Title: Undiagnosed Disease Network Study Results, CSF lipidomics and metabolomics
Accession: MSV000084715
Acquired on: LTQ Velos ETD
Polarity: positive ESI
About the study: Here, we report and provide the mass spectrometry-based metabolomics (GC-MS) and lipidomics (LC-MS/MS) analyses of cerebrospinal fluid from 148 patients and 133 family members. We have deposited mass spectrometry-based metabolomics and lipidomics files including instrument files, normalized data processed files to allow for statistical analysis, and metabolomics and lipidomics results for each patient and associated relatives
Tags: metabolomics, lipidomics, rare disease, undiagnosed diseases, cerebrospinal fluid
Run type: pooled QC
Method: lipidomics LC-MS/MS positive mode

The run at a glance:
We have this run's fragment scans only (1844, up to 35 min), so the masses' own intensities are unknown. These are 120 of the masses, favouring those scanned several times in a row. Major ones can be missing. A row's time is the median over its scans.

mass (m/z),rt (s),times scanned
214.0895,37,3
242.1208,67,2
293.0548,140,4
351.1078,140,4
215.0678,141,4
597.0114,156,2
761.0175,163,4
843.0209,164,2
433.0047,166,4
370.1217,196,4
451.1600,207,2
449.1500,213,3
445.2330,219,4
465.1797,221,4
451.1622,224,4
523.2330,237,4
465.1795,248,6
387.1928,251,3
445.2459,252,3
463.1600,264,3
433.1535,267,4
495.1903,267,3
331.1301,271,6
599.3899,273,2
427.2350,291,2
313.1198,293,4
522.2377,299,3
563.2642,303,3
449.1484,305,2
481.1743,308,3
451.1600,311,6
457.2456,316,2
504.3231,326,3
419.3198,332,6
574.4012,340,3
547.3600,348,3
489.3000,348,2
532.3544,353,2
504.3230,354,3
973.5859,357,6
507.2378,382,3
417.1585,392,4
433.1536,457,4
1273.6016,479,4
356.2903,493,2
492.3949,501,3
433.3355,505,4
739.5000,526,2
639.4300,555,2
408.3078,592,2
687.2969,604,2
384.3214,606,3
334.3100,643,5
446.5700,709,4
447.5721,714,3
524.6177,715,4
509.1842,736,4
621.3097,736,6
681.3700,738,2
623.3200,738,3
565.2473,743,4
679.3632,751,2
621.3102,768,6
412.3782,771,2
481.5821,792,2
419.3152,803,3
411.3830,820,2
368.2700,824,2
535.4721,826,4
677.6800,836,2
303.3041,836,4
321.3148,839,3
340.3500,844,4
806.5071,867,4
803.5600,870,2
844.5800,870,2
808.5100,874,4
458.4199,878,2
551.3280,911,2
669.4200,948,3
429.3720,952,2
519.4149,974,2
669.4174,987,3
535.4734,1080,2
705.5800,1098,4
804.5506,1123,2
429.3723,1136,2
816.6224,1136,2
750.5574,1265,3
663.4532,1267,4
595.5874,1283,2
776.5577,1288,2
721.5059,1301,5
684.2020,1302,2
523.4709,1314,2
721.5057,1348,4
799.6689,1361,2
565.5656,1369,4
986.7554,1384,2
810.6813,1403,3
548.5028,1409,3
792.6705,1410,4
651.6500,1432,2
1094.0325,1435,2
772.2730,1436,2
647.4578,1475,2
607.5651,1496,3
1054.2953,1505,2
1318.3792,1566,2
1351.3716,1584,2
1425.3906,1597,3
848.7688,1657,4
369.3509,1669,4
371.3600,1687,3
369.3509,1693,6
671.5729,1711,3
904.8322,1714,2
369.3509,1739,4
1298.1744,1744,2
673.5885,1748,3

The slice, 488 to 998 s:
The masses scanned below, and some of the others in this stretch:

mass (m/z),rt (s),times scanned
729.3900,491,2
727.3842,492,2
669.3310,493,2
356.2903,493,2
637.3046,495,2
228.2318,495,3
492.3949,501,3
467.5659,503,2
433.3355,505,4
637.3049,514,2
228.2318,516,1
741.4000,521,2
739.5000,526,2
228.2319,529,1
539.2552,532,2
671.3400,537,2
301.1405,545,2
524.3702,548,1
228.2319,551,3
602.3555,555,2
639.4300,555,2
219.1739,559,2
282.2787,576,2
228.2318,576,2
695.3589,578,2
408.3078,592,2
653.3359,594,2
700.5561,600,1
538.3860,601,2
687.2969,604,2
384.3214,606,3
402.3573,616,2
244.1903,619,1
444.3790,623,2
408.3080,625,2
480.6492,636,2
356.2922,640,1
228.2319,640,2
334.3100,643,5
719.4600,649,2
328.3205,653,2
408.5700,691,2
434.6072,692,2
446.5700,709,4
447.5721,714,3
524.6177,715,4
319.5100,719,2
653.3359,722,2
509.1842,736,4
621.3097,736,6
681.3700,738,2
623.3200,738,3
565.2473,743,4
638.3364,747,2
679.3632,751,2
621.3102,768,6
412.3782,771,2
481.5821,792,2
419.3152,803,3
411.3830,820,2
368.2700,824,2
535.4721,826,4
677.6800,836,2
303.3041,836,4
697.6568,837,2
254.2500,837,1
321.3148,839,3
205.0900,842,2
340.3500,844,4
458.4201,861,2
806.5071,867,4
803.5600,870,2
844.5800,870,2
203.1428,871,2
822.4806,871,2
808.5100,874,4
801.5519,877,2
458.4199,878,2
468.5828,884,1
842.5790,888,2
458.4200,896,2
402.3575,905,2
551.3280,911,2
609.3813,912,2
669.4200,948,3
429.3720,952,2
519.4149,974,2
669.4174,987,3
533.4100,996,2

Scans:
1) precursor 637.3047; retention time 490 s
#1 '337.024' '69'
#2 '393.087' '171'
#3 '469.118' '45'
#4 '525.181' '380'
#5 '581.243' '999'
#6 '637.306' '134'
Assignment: Tentative composition C33H51O8P2+. This ion alone may not settle the call.
Peaks:
- 637.306: C33H51O8P2+ (precursor)
- 581.243: C29H43O8P2+
- 525.181: C25H35O8P2+
- 469.118: C21H27O8P2+
- 393.087: C15H23O8P2+
- 337.024: C11H15O8P2+

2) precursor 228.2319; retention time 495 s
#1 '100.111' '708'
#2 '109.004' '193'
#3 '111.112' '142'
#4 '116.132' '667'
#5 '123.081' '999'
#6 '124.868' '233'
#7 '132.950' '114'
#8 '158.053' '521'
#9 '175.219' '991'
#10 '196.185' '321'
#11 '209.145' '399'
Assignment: Tentative composition C14H30NO+. A better scan would help confirm this.

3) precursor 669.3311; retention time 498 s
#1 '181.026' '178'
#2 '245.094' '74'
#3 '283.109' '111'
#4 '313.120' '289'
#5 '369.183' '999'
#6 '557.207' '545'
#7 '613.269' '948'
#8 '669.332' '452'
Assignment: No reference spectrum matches. Formula candidates: C34H55O9P2+, score 0.18. Neutral losses: C4H8 to 613.269.

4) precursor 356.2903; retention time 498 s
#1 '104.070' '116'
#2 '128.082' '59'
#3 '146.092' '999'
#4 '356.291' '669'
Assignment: Likely formula C19H37N3O3 ([M+H]+, ion C19H38N3O3+).
Peaks:
- 356.291: C19H38N3O3+ (precursor)
- 146.092: C5H12N3O2+
- 128.082: C5H10N3O+
- 104.070: C4H10NO2+
Possible structures for C19H37N3O3 [M+H]+ (probability):
- CCCCCCCCCCCCCC(=O)NC(=N)N(C)CC(=O)OC (in silico) 0.15
- none of these 0.85

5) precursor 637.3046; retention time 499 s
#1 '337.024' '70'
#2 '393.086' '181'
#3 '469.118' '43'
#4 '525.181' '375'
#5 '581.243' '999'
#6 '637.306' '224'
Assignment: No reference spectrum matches. Formula candidates: C33H51O8P2+, score 0.47. Neutral losses: C4H8 to 581.243.

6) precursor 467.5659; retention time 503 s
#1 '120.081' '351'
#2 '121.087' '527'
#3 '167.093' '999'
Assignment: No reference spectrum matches. No formula scored well. Fragments with one fitting formula: 167.093 C7H11N4O+, 120.081 C8H10N+.

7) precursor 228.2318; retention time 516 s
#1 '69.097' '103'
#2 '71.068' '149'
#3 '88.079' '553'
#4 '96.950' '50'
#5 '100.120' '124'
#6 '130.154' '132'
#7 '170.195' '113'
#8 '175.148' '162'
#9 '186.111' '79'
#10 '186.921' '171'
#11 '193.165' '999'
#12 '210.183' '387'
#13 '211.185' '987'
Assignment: Tentative composition C14H30NO+. A better scan would help confirm this. Much of the strong signal is not assigned to this ion.

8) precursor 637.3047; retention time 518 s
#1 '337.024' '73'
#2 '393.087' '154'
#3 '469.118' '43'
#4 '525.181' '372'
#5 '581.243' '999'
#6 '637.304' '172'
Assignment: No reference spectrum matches. Formula candidates: C28H46N4NaO11+, score 0.39. Neutral losses: C4H8 to 581.243.

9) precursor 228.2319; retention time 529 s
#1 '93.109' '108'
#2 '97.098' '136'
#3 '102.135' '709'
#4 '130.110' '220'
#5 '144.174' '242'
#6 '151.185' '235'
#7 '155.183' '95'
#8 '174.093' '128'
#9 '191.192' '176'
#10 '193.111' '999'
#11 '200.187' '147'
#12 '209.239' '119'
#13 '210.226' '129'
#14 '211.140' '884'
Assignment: Tentative composition C14H30NO+. A better scan would help confirm this. Much of the strong signal is not assigned to this ion.

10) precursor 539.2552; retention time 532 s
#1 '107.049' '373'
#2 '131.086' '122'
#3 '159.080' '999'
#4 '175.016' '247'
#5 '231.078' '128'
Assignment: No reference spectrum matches. Formula candidates: C31H40O6P+, score 0.40. Fragments with one fitting formula: 131.086 C10H11+, 107.049 C7H7O+.

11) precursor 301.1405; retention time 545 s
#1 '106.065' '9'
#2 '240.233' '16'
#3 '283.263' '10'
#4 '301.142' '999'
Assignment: Ion formula C16H22NaO4+; adduct and structure open. This ion alone may not settle the call.

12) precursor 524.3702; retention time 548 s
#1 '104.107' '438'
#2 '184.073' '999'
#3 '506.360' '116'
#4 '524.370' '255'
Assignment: Fragments are those of a lysophosphatidylcholine. Mass fits LPC 18:0, C26H54NO7P, as [M+H]+.
Peaks:
- 524.370: C26H55NO7P+ (precursor)
- 506.360: C26H53NO6P+
- 184.073: C5H15NO4P+
- 104.107: C5H14NO+

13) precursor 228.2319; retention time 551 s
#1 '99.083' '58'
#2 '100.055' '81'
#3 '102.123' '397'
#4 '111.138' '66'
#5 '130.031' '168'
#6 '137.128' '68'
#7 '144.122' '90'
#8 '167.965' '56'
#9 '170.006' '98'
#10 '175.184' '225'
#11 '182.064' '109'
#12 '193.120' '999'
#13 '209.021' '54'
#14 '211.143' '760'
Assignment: Ion formula C14H30NO+; adduct and structure open. A better scan would help confirm this.

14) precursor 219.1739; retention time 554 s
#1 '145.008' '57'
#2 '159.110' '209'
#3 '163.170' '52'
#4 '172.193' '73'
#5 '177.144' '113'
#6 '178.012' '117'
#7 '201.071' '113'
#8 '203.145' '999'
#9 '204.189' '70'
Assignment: Tentative composition C15H23O+. A better scan would help confirm this.

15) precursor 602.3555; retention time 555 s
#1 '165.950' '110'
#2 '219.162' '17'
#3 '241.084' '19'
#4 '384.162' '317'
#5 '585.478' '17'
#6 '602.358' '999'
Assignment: Ion formula C34H49N3NaO5+; adduct and structure open. A better scan would help confirm this.

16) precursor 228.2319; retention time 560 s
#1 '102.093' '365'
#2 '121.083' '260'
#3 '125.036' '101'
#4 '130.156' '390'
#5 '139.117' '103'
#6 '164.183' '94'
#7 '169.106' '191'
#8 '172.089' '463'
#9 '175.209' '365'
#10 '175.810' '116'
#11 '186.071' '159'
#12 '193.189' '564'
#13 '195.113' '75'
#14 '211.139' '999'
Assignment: Tentative composition C14H30NO+. A better scan would help confirm this.

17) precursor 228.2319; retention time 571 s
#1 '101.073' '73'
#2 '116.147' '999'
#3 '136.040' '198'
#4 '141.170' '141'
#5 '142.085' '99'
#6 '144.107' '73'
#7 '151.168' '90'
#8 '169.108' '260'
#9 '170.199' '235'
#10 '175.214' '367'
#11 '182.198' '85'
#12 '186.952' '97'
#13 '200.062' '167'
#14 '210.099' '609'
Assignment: Tentative composition C14H30NO+. A better scan would help confirm this.

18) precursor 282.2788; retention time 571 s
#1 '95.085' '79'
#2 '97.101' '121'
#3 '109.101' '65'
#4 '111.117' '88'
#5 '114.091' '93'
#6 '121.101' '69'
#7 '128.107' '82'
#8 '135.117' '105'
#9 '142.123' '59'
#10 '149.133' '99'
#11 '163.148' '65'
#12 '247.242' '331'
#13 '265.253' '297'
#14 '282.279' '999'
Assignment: A weak lead: FA 18:1 amide, C18H35NO, [M+H]+.
Peaks:
- 282.279: C18H36NO+ (precursor)
- 265.253: C18H33O+
- 247.242: C18H31+
- 149.133: C11H17+
- 142.123: C8H16NO+
- 135.117: C10H15+
- 128.107: C7H14NO+
- 121.101: C9H13+
- 114.091: C6H12NO+
- 111.117: C8H15+
- 109.101: C8H13+
- 97.101: C7H13+
- 95.085: C7H11+

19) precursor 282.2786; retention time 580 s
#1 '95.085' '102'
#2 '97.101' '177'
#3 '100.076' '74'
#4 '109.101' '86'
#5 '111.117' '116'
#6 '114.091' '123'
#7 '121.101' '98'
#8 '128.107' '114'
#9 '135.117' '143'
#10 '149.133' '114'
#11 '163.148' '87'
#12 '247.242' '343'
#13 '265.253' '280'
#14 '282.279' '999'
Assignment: Lipid FA 18:1 amide (C18H35NO, [M+H]+), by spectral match. Class: fatty acid amide.
Peaks:
- 282.279: C18H36NO+ (precursor)
- 265.253: C18H33O+
- 247.242: C18H31+
- 149.133: C11H17+
- 135.117: C10H15+
- 128.107: C7H14NO+
- 121.101: C9H13+
- 114.091: C6H12NO+
- 111.117: C8H15+
- 109.101: C8H13+
- 100.076: C5H10NO+
- 97.101: C7H13+
- 95.085: C7H11+

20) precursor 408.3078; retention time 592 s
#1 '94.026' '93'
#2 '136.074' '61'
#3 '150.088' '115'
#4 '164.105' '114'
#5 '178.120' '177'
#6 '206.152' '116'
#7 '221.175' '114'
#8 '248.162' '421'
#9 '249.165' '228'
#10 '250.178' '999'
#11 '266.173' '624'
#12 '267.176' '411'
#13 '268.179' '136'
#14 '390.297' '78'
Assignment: Tentative composition C22H43NNaO4+. This ion alone may not settle the call.
Peaks:
- 390.297: C22H41NNaO3+
- 266.173: C13H25NNaO3+
- 250.178: C13H25NNaO2+
- 248.162: C13H23NNaO2+
- 221.175: C11H25O4+
- 206.152: C11H21NNaO+
- 178.120: C9H17NNaO+
- 164.105: C8H15NNaO+
- 150.088: C7H13NNaO+
- 136.074: C6H11NNaO+
- 94.026: C3H5NNaO+

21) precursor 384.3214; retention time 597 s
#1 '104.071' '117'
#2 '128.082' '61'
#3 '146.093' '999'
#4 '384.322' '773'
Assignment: Likely formula C21H41N3O3 ([M+H]+, ion C21H42N3O3+). Class: Carboxylic acids and derivatives.
Peaks:
- 384.322: C21H42N3O3+ (precursor)
- 146.093: C5H12N3O2+
- 128.082: C5H10N3O+
- 104.071: C4H10NO2+
Possible structures for C21H41N3O3 [M+H]+ (probability):
- CCCCCCCCCCCCCCCC(=O)NC(=N)N(C)CC(=O)OC (in silico) 0.15
- none of these 0.85

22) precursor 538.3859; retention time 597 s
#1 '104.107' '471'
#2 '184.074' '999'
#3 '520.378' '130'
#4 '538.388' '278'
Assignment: lysophosphatidylcholine; LPC 19:0; C27H56NO7P; [M+H]+.
Peaks:
- 538.388: C27H57NO7P+ (precursor)
- 520.378: C27H55NO6P+
- 184.074: C5H15NO4P+
- 104.107: C5H14NO+

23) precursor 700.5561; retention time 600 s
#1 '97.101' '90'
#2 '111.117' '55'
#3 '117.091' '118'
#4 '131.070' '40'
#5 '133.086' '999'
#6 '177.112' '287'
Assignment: Likely formula C36H74O11 ([M+NH4]+, ion C36H78NO11+). Class: Organooxygen compounds.
Peaks:
- 177.112: C8H17O4+
- 133.086: C6H13O3+
- 131.070: C6H11O3+
- 117.091: C6H13O2+
- 111.117: C8H15+
- 97.101: C7H13+
Possible structures for C36H74O11 [M+NH4]+ (probability):
- CCCCCCCCCCCCCCCCOCCOCCOCCOCCOCCOCCOCCOCCOCCOCCO 0.50
- none of these 0.50

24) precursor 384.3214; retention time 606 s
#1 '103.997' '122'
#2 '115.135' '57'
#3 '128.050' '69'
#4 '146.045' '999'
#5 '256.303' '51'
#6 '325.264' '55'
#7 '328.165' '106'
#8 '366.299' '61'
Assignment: Ion formula C21H42N3O3+; adduct and structure open. A better scan would help confirm this.

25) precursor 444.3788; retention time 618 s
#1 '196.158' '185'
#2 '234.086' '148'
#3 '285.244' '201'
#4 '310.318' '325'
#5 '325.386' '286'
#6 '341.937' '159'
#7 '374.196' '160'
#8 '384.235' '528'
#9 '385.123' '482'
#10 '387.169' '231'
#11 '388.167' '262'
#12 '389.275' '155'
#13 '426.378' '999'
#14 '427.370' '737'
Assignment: Reads as siloxane background ion. A better scan would help confirm this.

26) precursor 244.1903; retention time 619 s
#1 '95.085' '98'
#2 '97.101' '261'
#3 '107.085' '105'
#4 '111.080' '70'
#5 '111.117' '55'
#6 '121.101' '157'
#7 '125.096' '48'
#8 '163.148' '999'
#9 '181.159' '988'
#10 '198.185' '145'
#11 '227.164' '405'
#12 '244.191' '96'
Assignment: Ion formula C13H26NO3+; adduct and structure open.
Peaks:
- 244.191: C13H26NO3+ (precursor)
- 227.164: C13H23O3+
- 198.185: C12H24NO+
- 181.159: C12H21O+
- 163.148: C12H19+
- 125.096: C8H13O+
- 121.101: C9H13+
- 111.117: C8H15+
- 111.080: C7H11O+
- 107.085: C8H11+
- 97.101: C7H13+
- 95.085: C7H11+

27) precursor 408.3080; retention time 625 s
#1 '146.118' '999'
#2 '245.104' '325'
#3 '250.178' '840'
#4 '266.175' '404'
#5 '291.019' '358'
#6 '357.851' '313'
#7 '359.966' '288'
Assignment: Tentative composition C22H43NNaO4+. A better scan would help confirm this.
Peaks:
- 250.178: C13H25NNaO2+
- 146.118: C7H16NO2+

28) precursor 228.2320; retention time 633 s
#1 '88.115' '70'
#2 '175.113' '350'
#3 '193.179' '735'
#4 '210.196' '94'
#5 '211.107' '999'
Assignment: Tentative composition C14H30NO+. A better scan would help confirm this. Much of the strong signal is not assigned to this ion.

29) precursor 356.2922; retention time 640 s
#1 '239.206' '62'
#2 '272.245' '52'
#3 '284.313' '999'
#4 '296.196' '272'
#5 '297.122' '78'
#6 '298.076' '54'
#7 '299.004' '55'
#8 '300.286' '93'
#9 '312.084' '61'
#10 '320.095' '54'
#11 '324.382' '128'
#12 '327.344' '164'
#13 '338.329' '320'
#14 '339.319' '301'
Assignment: Tentative composition C22H39NNaO+. This ion alone may not settle the call.

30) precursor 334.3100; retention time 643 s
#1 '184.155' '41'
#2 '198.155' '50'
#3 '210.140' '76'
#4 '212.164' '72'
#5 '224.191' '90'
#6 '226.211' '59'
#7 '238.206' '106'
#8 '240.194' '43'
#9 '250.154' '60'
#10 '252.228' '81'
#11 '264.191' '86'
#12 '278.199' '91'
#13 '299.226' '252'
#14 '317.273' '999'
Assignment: Tentative composition C22H40NO+.

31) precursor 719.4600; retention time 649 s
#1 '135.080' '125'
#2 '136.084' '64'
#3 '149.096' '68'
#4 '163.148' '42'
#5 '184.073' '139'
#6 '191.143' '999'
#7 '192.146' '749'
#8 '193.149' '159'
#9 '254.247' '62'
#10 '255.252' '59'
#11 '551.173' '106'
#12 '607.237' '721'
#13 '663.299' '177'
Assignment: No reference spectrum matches. No formula scored well. Fragments with one fitting formula: 149.096 C10H13O+, 135.080 C9H11O+.

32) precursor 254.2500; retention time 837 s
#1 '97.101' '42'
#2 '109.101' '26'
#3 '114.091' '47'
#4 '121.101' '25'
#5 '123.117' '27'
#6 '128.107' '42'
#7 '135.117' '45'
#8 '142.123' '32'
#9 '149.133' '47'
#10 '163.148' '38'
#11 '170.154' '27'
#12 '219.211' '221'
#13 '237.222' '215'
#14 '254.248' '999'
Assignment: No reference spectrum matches. No formula scored well. Fragments with one fitting formula: 170.154 C10H20NO+, 123.117 C9H15+.

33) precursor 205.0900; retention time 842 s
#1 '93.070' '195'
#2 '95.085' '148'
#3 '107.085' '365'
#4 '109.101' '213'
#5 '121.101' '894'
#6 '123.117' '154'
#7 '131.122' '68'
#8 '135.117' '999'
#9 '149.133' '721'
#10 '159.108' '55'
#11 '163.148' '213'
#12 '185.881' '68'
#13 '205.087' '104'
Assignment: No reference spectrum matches. No formula scored well. Fragments with one fitting formula: 123.117 C9H15+, 109.101 C8H13+, 95.085 C7H11+.

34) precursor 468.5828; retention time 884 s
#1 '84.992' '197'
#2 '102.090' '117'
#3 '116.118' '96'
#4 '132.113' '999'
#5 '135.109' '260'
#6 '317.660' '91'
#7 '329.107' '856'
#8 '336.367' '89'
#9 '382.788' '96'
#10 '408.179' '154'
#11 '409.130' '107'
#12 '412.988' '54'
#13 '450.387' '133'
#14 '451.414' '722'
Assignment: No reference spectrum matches. No formula scored well. Fragments with one fitting formula: 132.113 C5H14N3O+, 116.118 C5H14N3+.

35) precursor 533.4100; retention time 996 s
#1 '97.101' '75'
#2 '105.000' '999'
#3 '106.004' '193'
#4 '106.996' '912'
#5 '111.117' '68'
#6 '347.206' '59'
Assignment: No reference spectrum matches. No formula scored well. Fragments with one fitting formula: 111.117 C8H15+, 97.101 C7H13+.

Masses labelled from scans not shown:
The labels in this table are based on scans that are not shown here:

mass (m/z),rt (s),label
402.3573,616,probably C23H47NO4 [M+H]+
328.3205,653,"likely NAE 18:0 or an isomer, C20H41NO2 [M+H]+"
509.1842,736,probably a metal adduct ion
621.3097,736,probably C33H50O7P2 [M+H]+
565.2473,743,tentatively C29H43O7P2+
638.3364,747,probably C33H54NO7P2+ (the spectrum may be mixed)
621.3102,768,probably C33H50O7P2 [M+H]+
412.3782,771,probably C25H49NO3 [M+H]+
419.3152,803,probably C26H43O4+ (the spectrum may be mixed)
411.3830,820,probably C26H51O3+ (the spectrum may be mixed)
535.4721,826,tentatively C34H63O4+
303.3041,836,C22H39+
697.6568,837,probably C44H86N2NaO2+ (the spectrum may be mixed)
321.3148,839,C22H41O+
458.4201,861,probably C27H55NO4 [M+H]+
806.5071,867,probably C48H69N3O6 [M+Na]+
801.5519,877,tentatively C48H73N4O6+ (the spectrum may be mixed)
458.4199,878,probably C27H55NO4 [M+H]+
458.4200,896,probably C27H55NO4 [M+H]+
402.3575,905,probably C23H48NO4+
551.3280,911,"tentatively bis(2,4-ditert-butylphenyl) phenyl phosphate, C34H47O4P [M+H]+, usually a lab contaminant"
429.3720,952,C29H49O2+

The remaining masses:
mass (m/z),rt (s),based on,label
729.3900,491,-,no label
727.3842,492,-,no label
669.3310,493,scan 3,no label
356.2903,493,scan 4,probably C19H37N3O3 [M+H]+
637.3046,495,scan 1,tentatively C33H51O8P2+
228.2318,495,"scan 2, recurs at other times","tentatively C14H30NO+ (perhaps background, or a peak's tail)"
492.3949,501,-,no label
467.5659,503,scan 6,no label
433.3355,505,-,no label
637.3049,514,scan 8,no label
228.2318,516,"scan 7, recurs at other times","tentatively C14H30NO+ (the spectrum may be mixed) (perhaps background, or a peak's tail)"
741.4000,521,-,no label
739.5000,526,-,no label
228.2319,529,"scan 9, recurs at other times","tentatively C14H30NO+ (the spectrum may be mixed) (perhaps background, or a peak's tail)"
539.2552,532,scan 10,no label
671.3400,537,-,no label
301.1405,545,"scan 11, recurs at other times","probably C16H22NaO4+ (perhaps background, or a peak's tail)"
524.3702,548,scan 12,"LPC 18:0, C26H54NO7P [M+H]+"
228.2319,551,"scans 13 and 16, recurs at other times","probably C14H30NO+ (perhaps background, or a peak's tail)"
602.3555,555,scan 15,probably C34H49N3NaO5+
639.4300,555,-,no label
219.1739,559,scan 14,tentatively C15H23O+
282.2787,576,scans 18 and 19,"putatively FA 18:1 amide, C18H35NO [M+H]+, usually a lab contaminant"
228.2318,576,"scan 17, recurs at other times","tentatively C14H30NO+ (perhaps background, or a peak's tail)"
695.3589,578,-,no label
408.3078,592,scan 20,tentatively C22H43NNaO4+
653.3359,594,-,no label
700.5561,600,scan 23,probably C36H74O11 [M+NH4]+
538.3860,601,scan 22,"LPC 19:0, C27H56NO7P [M+H]+"
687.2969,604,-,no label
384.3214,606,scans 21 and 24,probably C21H41N3O3 [M+H]+
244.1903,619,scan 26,C13H26NO3+
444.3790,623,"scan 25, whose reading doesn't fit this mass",no label
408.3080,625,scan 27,tentatively C22H43NNaO4+
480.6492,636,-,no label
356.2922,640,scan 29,tentatively C22H39NNaO+
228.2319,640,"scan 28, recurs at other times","tentatively C14H30NO+ (the spectrum may be mixed) (perhaps background, or a peak's tail)"
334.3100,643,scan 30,tentatively C22H40NO+
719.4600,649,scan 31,no label
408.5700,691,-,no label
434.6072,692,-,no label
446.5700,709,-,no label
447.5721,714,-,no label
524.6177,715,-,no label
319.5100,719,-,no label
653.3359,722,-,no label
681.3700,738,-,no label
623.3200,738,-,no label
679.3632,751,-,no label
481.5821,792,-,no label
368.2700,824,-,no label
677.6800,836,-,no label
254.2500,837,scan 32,no label
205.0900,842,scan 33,no label
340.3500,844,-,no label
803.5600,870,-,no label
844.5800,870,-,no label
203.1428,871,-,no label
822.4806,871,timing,probably [M+K]+ of the molecule that gives 806.5071 (C48H69N3O6)
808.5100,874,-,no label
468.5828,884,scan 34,no label
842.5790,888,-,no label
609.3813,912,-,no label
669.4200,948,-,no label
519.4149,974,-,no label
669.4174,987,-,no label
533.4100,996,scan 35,no label

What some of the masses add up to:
- At 867 s, 2 masses probably come from one molecule, C48H69N3O6: 806.5071 [M+Na]+ and 822.4806 [M+K]+.